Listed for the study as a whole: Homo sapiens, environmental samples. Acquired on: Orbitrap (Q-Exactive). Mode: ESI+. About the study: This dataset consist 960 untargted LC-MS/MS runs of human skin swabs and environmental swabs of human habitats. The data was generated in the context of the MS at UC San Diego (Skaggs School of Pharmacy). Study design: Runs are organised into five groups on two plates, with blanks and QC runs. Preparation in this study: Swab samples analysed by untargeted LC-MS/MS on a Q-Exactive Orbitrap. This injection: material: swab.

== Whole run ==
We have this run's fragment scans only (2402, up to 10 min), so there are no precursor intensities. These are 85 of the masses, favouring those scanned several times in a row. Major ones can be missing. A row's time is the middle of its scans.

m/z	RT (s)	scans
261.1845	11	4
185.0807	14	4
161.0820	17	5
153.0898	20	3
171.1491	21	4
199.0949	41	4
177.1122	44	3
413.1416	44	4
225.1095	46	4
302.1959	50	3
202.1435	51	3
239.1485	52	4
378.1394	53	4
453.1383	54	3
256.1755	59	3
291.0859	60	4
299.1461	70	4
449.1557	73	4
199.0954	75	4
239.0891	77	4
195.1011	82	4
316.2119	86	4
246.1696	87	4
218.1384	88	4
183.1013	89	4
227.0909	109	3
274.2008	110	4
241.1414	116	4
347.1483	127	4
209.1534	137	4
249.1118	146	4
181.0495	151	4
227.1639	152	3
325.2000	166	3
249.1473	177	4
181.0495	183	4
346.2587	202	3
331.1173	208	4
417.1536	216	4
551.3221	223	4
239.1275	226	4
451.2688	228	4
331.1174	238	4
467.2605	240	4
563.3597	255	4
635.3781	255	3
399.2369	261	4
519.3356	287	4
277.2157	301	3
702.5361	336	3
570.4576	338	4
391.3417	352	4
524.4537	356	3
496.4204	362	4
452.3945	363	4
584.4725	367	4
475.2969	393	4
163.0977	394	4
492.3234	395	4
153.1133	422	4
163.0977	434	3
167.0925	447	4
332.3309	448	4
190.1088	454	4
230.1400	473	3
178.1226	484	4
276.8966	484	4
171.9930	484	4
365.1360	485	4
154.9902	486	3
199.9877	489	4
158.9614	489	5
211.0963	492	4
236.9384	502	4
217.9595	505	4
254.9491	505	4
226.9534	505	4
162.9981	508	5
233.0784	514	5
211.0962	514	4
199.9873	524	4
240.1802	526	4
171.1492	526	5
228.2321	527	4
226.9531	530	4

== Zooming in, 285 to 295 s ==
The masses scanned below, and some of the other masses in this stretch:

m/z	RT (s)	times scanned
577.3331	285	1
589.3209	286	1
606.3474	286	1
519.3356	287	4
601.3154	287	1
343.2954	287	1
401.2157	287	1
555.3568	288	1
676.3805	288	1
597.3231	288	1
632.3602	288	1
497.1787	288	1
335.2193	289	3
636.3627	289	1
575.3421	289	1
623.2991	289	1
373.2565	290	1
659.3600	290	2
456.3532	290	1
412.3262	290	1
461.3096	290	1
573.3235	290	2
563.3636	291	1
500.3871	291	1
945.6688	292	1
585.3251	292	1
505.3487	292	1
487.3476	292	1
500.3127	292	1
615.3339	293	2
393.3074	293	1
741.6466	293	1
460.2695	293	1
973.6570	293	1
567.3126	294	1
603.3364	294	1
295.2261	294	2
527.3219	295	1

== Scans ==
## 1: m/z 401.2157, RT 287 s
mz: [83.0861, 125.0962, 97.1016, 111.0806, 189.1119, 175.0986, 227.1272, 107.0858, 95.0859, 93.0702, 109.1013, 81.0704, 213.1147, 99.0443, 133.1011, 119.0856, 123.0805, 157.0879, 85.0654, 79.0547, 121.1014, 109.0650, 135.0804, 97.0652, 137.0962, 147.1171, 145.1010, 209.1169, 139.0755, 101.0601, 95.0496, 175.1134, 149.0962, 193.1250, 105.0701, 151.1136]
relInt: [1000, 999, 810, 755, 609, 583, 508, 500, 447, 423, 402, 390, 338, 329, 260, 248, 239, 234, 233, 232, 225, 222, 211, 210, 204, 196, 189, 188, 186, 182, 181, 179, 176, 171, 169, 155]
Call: Tentatively (AA-BD)2 cylic, O=C1CCCCC(=O)OCCCCOC(=O)CCCCC(=O)OCCCCO1 or a related isomer (C20H32O8, [M+H]+). This scan alone may not settle the call.
Ranked candidates:
- (AA-BD)2 cylic, O=C1CCCCC(=O)OCCCCOC(=O)CCCCC(=O)OCCCCO1 as [M+H]+ 40%
- (AA-BD)2 linear, O=C(O)CCCCC(=O)OCCCCOC(=O)CCCCC(=O)OCCCCO as [M+H-H2O]+ 3%
- none of these 57%
Peak formulas, by exact mass:
- m/z 227.1272 C12H19O4+
- m/z 209.1169 C12H17O3+
- m/z 189.1119 C9H17O4+
- m/z 149.0962 C10H13O+
- m/z 147.1171 C11H15+
- m/z 145.1010 C11H13+
- m/z 139.0755 C8H11O2+
- m/z 137.0962 C9H13O+
- m/z 133.1011 C10H13+
- m/z 121.1014 C9H13+
- m/z 119.0856 C9H11+
- m/z 111.0806 C7H11O+
- m/z 109.1013 C8H13+
- m/z 109.0650 C7H9O+
- m/z 107.0858 C8H11+
- m/z 105.0701 C8H9+
- m/z 101.0601 C5H9O2+
- m/z 99.0443 C5H7O2+
- m/z 97.1016 C7H13+
- m/z 97.0652 C6H9O+
- m/z 95.0859 C7H11+
- m/z 95.0496 C6H7O+
- m/z 93.0702 C7H9+
- m/z 85.0654 C5H9O+
- m/z 83.0861 C6H11+
- m/z 81.0704 C6H9+
- m/z 79.0547 C6H7+

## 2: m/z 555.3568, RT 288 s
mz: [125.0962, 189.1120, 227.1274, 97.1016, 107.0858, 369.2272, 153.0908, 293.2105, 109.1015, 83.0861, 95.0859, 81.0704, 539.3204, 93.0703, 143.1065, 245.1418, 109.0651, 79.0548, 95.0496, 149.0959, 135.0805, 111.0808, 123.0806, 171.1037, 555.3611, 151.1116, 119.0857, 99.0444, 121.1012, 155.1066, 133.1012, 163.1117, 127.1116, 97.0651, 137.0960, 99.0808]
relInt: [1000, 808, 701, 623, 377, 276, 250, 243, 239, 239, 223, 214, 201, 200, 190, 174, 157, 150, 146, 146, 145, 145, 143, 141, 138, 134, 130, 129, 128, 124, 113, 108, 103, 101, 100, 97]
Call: By mass alone: 163.1117 C11H15O+, 155.1066 C9H15O2+, 151.1116 C10H15O+, 149.0959 C10H13O+, 143.1065 C8H15O2+, 137.0960 C9H13O+, 133.1012 C10H13+, 127.1116 C8H15O+, 121.1012 C9H13+, 119.0857 C9H11+, 111.0808 C7H11O+, 109.1015 C8H13+, 109.0651 C7H9O+, 107.0858 C8H11+, 99.0808 C6H11O+, 99.0444 C5H7O2+, 97.1016 C7H13+, 97.0651 C6H9O+, 95.0859 C7H11+, 95.0496 C6H7O+, 93.0703 C7H9+, 83.0861 C6H11+, 81.0704 C6H9+, 79.0548 C6H7+. Formula candidates: C28H51N4O5S+, score 0.11.

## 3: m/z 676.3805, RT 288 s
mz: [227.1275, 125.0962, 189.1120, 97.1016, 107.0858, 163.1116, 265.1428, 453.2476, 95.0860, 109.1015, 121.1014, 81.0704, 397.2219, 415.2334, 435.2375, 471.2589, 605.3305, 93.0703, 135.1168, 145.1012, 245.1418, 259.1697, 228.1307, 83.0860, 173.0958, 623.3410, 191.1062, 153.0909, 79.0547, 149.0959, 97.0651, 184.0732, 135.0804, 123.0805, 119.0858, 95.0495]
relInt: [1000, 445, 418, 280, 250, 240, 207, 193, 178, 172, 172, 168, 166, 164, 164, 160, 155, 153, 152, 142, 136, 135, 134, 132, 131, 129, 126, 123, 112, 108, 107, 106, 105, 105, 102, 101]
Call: By mass alone: 163.1116 C11H15O+, 149.0959 C10H13O+, 145.1012 C11H13+, 135.1168 C10H15+, 121.1014 C9H13+, 119.0858 C9H11+, 109.1015 C8H13+, 107.0858 C8H11+, 97.1016 C7H13+, 97.0651 C6H9O+, 95.0860 C7H11+, 95.0495 C6H7O+, 93.0703 C7H9+, 83.0860 C6H11+, 81.0704 C6H9+, 79.0547 C6H7+. Formula candidates: C33H59NO11P+, score 0.30.

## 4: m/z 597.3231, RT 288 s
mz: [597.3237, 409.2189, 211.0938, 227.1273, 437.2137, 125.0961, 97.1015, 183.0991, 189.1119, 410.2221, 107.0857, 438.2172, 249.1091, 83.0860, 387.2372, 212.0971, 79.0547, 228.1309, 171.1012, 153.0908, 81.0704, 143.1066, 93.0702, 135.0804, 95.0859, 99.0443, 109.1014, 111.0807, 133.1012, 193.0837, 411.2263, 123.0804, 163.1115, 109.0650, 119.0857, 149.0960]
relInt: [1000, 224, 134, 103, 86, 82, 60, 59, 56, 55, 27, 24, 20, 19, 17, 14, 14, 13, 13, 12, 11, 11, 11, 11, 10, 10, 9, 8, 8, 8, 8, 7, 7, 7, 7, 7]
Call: Ion formula probably C29H50NaO11+.
Peak formulas, by exact mass:
- m/z 597.3237 C29H50NaO11+ precursor
- m/z 437.2137 C21H34NaO8+
- m/z 409.2189 C20H34NaO7+
- m/z 387.2372 C20H35O7+
- m/z 249.1091 C12H18NaO4+
- m/z 227.1273 C12H19O4+
- m/z 211.0938 C9H16NaO4+
- m/z 189.1119 C9H17O4+
- m/z 183.0991 C8H16NaO3+
- m/z 171.1012 C9H15O3+
- m/z 153.0908 C9H13O2+
- m/z 143.1066 C8H15O2+
- m/z 109.1014 C8H13+
- m/z 107.0857 C8H11+
- m/z 99.0443 C5H7O2+
- m/z 97.1015 C7H13+
- m/z 95.0859 C7H11+
- m/z 93.0702 C7H9+
- m/z 83.0860 C6H11+
- m/z 81.0704 C6H9+
- m/z 79.0547 C6H7+

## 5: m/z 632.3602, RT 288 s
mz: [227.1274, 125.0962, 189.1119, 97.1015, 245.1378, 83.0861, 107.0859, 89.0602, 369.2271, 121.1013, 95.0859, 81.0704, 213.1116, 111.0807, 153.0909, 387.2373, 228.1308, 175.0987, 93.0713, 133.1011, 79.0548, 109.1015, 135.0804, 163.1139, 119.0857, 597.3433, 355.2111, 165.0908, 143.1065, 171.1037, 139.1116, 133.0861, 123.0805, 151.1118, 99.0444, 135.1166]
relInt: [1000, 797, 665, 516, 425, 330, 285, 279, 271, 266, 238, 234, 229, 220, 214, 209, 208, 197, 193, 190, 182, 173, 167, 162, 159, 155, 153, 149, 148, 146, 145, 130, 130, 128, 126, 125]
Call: By mass alone: 151.1118 C10H15O+, 143.1065 C8H15O2+, 139.1116 C9H15O+, 135.1166 C10H15+, 133.1011 C10H13+, 133.0861 C6H13O3+, 121.1013 C9H13+, 119.0857 C9H11+, 111.0807 C7H11O+, 109.1015 C8H13+, 107.0859 C8H11+, 99.0444 C5H7O2+, 97.1015 C7H13+, 95.0859 C7H11+, 89.0602 C4H9O2+, 83.0861 C6H11+, 81.0704 C6H9+, 79.0548 C6H7+.

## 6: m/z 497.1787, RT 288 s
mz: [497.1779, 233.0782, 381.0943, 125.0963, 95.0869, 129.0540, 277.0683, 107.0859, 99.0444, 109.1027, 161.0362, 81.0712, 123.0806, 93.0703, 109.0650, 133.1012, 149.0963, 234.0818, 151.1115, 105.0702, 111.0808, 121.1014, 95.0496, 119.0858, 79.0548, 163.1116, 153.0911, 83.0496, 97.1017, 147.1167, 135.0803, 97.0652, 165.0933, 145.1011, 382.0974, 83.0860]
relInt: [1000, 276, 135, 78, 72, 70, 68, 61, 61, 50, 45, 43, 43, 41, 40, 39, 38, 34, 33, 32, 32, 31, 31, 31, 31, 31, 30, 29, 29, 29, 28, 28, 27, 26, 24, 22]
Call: Ion formula probably C25H30NaO9+. Another ion of the same compound would help confirm this.
Peak formulas, by exact mass:
- m/z 497.1779 C25H30NaO9+ precursor
- m/z 381.0943 C19H18NaO7+
- m/z 277.0683 C12H14NaO6+
- m/z 233.0782 C11H14NaO4+
- m/z 163.1116 C11H15O+
- m/z 153.0911 C9H13O2+
- m/z 151.1115 C10H15O+
- m/z 149.0963 C10H13O+
- m/z 147.1167 C11H15+
- m/z 145.1011 C11H13+
- m/z 133.1012 C10H13+
- m/z 129.0540 C6H9O3+
- m/z 121.1014 C9H13+
- m/z 119.0858 C9H11+
- m/z 111.0808 C7H11O+
- m/z 109.0650 C7H9O+
- m/z 107.0859 C8H11+
- m/z 105.0702 C8H9+
- m/z 99.0444 C5H7O2+
- m/z 97.1017 C7H13+
- m/z 97.0652 C6H9O+
- m/z 95.0496 C6H7O+
- m/z 93.0703 C7H9+
- m/z 83.0860 C6H11+
- m/z 83.0496 C5H7O+
- m/z 79.0548 C6H7+

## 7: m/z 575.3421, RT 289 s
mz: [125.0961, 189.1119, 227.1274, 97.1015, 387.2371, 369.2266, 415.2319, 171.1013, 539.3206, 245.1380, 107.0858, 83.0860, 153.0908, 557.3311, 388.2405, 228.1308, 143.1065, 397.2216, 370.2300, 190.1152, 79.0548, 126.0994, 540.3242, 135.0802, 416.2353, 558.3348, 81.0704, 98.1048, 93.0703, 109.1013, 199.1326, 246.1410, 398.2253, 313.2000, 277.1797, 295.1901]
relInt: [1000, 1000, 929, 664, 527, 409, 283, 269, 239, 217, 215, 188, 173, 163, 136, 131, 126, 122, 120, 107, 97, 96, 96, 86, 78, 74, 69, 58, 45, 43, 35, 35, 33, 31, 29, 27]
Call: Ion formula probably C29H51O11+.
Peak formulas, by exact mass:
- m/z 557.3311 C29H49O10+ (loss of H2O)
- m/z 539.3206 C29H47O9+ (loss of 2 H2O)
- m/z 415.2319 C21H35O8+
- m/z 397.2216 C21H33O7+
- m/z 387.2371 C20H35O7+
- m/z 369.2266 C20H33O6+
- m/z 245.1380 C12H21O5+
- m/z 227.1274 C12H19O4+
- m/z 189.1119 C9H17O4+
- m/z 171.1013 C9H15O3+
- m/z 153.0908 C9H13O2+
- m/z 143.1065 C8H15O2+
- m/z 109.1013 C8H13+
- m/z 107.0858 C8H11+
- m/z 97.1015 C7H13+
- m/z 93.0703 C7H9+
- m/z 83.0860 C6H11+
- m/z 81.0704 C6H9+
- m/z 79.0548 C6H7+

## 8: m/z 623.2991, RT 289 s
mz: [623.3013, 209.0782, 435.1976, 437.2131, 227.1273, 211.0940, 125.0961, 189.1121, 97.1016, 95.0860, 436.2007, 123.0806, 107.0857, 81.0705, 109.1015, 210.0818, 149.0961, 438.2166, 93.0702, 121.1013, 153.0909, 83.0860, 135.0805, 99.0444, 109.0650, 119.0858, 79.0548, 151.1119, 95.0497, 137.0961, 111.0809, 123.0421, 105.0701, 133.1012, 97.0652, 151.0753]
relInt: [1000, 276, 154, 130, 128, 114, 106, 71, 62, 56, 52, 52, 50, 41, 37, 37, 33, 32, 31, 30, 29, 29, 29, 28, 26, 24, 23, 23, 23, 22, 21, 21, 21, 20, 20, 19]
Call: Ion formula probably C30H48NaO12+.
Peak formulas, by exact mass:
- m/z 623.3013 C30H48NaO12+ precursor
- m/z 437.2131 C21H34NaO8+
- m/z 435.1976 C21H32NaO8+
- m/z 227.1273 C12H19O4+
- m/z 211.0940 C9H16NaO4+
- m/z 209.0782 C9H14NaO4+
- m/z 189.1121 C9H17O4+
- m/z 153.0909 C9H13O2+
- m/z 151.1119 C10H15O+
- m/z 151.0753 C9H11O2+
- m/z 149.0961 C10H13O+
- m/z 137.0961 C9H13O+
- m/z 133.1012 C10H13+
- m/z 123.0421 C5H8NaO2+
- m/z 121.1013 C9H13+
- m/z 119.0858 C9H11+
- m/z 111.0809 C7H11O+
- m/z 109.1015 C8H13+
- m/z 109.0650 C7H9O+
- m/z 107.0857 C8H11+
- m/z 105.0701 C8H9+
- m/z 99.0444 C5H7O2+
- m/z 97.1016 C7H13+
- m/z 97.0652 C6H9O+
- m/z 95.0860 C7H11+
- m/z 95.0497 C6H7O+
- m/z 93.0702 C7H9+
- m/z 83.0860 C6H11+
- m/z 81.0705 C6H9+
- m/z 79.0548 C6H7+

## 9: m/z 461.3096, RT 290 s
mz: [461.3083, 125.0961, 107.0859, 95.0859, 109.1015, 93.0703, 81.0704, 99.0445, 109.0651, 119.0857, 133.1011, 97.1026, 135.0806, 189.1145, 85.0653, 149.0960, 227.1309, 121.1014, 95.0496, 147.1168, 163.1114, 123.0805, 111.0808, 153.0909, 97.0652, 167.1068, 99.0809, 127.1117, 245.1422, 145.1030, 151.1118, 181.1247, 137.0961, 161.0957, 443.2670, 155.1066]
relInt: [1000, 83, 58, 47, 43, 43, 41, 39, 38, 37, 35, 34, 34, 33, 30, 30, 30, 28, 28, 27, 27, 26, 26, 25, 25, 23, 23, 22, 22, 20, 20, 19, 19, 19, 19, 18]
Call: Formula candidates: C24H45O8+, score 0.56. Top candidate: [M+H]+ of C24H44O8. Under C24H45O8+: peaks explained: 167.1068 C10H15O2+, 163.1114 C11H15O+, 161.0957 C11H13O+, 155.1066 C9H15O2+, 153.0909 C9H13O2+, 151.1118 C10H15O+, 149.0960 C10H13O+, 147.1168 C11H15+, 137.0961 C9H13O+, 133.1011 C10H13+, 127.1117 C8H15O+, 121.1014 C9H13+, 119.0857 C9H11+, 111.0808 C7H11O+, 109.1015 C8H13+, 109.0651 C7H9O+, 107.0859 C8H11+, 99.0809 C6H11O+, 99.0445 C5H7O2+, 97.0652 C6H9O+, 95.0859 C7H11+, 95.0496 C6H7O+, 93.0703 C7H9+, 85.0653 C5H9O+, 81.0704 C6H9+.

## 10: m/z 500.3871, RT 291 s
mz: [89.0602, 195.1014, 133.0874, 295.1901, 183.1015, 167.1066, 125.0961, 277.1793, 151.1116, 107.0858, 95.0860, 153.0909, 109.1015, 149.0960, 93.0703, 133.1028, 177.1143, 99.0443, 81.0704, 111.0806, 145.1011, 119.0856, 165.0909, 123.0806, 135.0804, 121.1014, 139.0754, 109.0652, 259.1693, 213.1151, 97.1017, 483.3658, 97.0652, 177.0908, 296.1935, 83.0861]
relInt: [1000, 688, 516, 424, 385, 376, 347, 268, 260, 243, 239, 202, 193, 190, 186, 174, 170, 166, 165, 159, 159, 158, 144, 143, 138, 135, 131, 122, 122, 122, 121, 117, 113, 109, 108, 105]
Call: By mass alone: 151.1116 C10H15O+, 149.0960 C10H13O+, 145.1011 C11H13+, 121.1014 C9H13+, 119.0856 C9H11+, 111.0806 C7H11O+, 109.1015 C8H13+, 109.0652 C7H9O+, 107.0858 C8H11+, 99.0443 C5H7O2+, 97.1017 C7H13+, 97.0652 C6H9O+, 95.0860 C7H11+, 93.0703 C7H9+, 89.0602 C4H9O2+, 83.0861 C6H11+, 81.0704 C6H9+.

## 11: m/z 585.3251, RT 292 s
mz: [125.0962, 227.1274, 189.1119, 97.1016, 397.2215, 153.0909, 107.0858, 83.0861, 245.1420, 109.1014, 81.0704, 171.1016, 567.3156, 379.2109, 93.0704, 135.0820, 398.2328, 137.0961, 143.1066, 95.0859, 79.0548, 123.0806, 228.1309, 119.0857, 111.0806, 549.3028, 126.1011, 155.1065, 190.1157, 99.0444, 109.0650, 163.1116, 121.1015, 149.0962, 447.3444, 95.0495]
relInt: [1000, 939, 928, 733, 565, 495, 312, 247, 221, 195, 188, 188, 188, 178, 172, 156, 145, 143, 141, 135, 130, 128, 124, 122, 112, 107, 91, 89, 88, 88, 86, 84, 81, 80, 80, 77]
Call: Ion formula probably C30H49O11+.
Peak formulas, by exact mass:
- m/z 567.3156 C30H47O10+ (loss of H2O)
- m/z 397.2215 C21H33O7+
- m/z 379.2109 C21H31O6+
- m/z 227.1274 C12H19O4+
- m/z 189.1119 C9H17O4+
- m/z 171.1016 C9H15O3+
- m/z 163.1116 C11H15O+
- m/z 155.1065 C9H15O2+
- m/z 153.0909 C9H13O2+
- m/z 149.0962 C10H13O+
- m/z 143.1066 C8H15O2+
- m/z 137.0961 C9H13O+
- m/z 121.1015 C9H13+
- m/z 119.0857 C9H11+
- m/z 111.0806 C7H11O+
- m/z 109.1014 C8H13+
- m/z 109.0650 C7H9O+
- m/z 107.0858 C8H11+
- m/z 99.0444 C5H7O2+
- m/z 97.1016 C7H13+
- m/z 95.0859 C7H11+
- m/z 95.0495 C6H7O+
- m/z 93.0704 C7H9+
- m/z 83.0861 C6H11+
- m/z 81.0704 C6H9+
- m/z 79.0548 C6H7+

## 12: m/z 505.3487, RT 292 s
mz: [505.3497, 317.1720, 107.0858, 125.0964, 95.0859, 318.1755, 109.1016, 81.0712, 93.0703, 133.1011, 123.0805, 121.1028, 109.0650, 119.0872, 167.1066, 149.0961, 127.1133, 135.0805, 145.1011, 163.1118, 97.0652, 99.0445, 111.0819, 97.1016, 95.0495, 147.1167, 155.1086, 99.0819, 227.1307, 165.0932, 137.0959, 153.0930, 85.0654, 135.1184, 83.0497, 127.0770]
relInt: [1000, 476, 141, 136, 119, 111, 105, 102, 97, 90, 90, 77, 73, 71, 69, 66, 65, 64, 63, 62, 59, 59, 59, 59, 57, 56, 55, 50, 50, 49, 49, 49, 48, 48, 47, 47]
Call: By mass alone: 163.1118 C11H15O+, 149.0961 C10H13O+, 147.1167 C11H15+, 145.1011 C11H13+, 137.0959 C9H13O+, 133.1011 C10H13+, 109.1016 C8H13+, 109.0650 C7H9O+, 107.0858 C8H11+, 99.0445 C5H7O2+, 97.1016 C7H13+, 97.0652 C6H9O+, 95.0859 C7H11+, 95.0495 C6H7O+, 93.0703 C7H9+, 85.0654 C5H9O+, 83.0497 C5H7O+.

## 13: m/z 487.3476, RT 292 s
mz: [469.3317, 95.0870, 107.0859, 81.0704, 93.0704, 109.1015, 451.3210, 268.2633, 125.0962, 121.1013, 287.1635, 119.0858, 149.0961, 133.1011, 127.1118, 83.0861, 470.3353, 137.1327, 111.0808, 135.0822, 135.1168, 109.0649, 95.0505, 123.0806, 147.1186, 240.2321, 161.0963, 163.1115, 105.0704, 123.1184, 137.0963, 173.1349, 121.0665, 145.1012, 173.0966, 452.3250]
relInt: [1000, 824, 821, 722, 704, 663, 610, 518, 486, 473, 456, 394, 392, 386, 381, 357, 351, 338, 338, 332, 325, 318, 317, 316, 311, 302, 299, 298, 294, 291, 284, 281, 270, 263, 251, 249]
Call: By mass alone: 163.1115 C11H15O+, 149.0961 C10H13O+, 145.1012 C11H13+, 137.1327 C10H17+, 137.0963 C9H13O+, 135.1168 C10H15+, 133.1011 C10H13+, 127.1118 C8H15O+, 121.1013 C9H13+, 119.0858 C9H11+, 111.0808 C7H11O+, 109.1015 C8H13+, 109.0649 C7H9O+, 107.0859 C8H11+, 105.0704 C8H9+, 93.0704 C7H9+, 83.0861 C6H11+, 81.0704 C6H9+.

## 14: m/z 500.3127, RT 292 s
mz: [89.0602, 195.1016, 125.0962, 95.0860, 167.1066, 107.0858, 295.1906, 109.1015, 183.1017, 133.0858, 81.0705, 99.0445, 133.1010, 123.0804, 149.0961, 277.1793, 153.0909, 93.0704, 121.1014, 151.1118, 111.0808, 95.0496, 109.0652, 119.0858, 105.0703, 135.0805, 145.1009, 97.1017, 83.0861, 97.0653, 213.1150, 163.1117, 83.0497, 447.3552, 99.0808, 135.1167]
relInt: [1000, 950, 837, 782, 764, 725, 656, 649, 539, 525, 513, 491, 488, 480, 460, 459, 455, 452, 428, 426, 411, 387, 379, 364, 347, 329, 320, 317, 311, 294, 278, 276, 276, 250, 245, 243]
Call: Ion formula probably C26H47NO6P+. Another ion of the same compound would help confirm this.
Peak formulas, by exact mass:
- m/z 277.1793 C17H25O3+
- m/z 213.1150 C14H15NO+•
- m/z 195.1016 C11H15O3+
- m/z 183.1017 C10H15O3+
- m/z 167.1066 C10H15O2+
- m/z 163.1117 C11H15O+
- m/z 153.0909 C9H13O2+
- m/z 151.1118 C10H15O+
- m/z 149.0961 C10H13O+
- m/z 145.1009 C11H13+
- m/z 135.1167 C10H15+
- m/z 133.1010 C10H13+
- m/z 121.1014 C9H13+
- m/z 119.0858 C9H11+
- m/z 111.0808 C7H11O+
- m/z 109.1015 C8H13+
- m/z 109.0652 C7H9O+
- m/z 107.0858 C8H11+
- m/z 105.0703 C8H9+
- m/z 99.0808 C6H11O+
- m/z 99.0445 C5H7O2+
- m/z 97.1017 C7H13+
- m/z 97.0653 C6H9O+
- m/z 95.0860 C7H11+
- m/z 95.0496 C6H7O+
- m/z 93.0704 C7H9+
- m/z 83.0861 C6H11+
- m/z 83.0497 C5H7O+
- m/z 81.0705 C6H9+

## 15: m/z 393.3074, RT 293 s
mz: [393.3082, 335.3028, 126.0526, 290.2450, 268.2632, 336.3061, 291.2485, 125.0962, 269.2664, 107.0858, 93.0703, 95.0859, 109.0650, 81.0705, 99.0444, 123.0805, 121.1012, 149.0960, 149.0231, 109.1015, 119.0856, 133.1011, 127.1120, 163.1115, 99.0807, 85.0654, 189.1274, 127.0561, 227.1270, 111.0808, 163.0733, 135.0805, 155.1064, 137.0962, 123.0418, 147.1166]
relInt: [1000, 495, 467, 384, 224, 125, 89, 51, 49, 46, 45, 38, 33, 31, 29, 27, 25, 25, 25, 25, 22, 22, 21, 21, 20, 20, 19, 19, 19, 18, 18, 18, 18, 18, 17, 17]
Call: Tentatively Myristamidopropyl betaine, CCCCCCCCCCCCCC(=O)NCCC[N+](C)(C)CC(=O)[O-] or a related isomer (C21H42N2O3, [M+Na]+). Class: Carboxylic acids and derivatives.
Peak formulas, by exact mass:
- m/z 393.3082 C21H42N2NaO3+ precursor
- m/z 335.3028 C19H40N2NaO+ (loss of C2H2O2)
- m/z 290.2450 C17H33NNaO+
- m/z 268.2632 C17H34NO+
- m/z 163.1115 C11H15O+
- m/z 149.0960 C10H13O+
- m/z 133.1011 C10H13+
- m/z 127.1120 C8H15O+
- m/z 126.0526 C4H9NNaO2+
- m/z 121.1012 C9H13+
- m/z 119.0856 C9H11+
- m/z 109.1015 C8H13+
- m/z 109.0650 C7H9O+
- m/z 107.0858 C8H11+
- m/z 99.0807 C6H11O+
- m/z 99.0444 C5H7O2+
- m/z 95.0859 C7H11+
- m/z 93.0703 C7H9+
- m/z 81.0705 C6H9+

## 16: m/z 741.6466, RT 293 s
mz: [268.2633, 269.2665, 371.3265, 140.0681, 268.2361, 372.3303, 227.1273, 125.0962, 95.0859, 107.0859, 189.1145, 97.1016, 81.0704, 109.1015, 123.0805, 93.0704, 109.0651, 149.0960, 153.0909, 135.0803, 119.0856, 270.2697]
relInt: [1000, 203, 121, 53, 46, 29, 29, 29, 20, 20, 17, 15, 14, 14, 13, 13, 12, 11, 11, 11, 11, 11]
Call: Ion formula probably C42H85N4O6+.
Peak formulas, by exact mass:
- m/z 371.3265 C21H43N2O3+
- m/z 268.2633 C17H34NO+

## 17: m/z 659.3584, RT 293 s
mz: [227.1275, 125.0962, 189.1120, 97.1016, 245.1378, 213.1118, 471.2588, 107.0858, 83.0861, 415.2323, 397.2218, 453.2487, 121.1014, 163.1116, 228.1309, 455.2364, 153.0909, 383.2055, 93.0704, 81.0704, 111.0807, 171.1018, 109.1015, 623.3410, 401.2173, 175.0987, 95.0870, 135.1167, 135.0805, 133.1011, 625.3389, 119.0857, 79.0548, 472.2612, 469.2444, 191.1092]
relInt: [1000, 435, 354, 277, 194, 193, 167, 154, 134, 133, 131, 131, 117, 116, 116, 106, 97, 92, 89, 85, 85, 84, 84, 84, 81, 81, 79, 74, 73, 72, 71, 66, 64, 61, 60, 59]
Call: By mass alone: 171.1018 C9H15O3+, 163.1116 C11H15O+, 135.1167 C10H15+, 133.1011 C10H13+, 121.1014 C9H13+, 119.0857 C9H11+, 111.0807 C7H11O+, 109.1015 C8H13+, 107.0858 C8H11+, 97.1016 C7H13+, 93.0704 C7H9+, 83.0861 C6H11+, 81.0704 C6H9+, 79.0548 C6H7+.

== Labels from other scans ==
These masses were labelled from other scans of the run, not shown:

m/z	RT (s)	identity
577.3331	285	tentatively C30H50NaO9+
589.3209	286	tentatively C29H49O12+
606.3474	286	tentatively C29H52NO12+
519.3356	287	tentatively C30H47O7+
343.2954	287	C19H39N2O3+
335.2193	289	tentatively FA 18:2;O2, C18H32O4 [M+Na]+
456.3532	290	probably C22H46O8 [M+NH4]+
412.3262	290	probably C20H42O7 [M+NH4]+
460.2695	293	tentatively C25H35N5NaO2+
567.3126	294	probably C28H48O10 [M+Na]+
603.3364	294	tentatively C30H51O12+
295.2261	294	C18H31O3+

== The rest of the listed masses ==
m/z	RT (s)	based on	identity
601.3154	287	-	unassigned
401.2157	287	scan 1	tentatively (AA-BD)2 cylic or an isomer, C20H32O8 [M+H]+, usually a lab contaminant
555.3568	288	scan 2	unassigned
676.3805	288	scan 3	unassigned
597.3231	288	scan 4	tentatively C29H50NaO11+
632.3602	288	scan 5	unassigned
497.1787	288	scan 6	tentatively C25H30NaO9+
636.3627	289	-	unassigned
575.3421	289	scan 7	tentatively C29H51O11+
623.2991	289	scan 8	tentatively C30H48NaO12+
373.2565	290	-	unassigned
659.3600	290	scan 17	unassigned
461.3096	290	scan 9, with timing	probably [M+Na]+ of the molecule that gives 456.3532 (C22H46O8)
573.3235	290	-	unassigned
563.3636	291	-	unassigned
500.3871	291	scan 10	unassigned
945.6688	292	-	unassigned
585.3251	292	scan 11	tentatively C30H49O11+
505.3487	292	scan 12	unassigned
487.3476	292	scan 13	unassigned
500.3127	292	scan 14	tentatively C26H47NO6P+
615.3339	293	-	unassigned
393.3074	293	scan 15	tentatively Myristamidopropyl betaine or an isomer, C21H42N2O3 [M+Na]+, usually a lab contaminant
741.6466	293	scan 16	tentatively C42H85N4O6+
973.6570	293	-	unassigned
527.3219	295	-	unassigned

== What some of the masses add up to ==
- At 290 s, 2 masses probably come from one molecule, C22H46O8: 456.3532 [M+NH4]+ and 461.3096 [M+Na]+.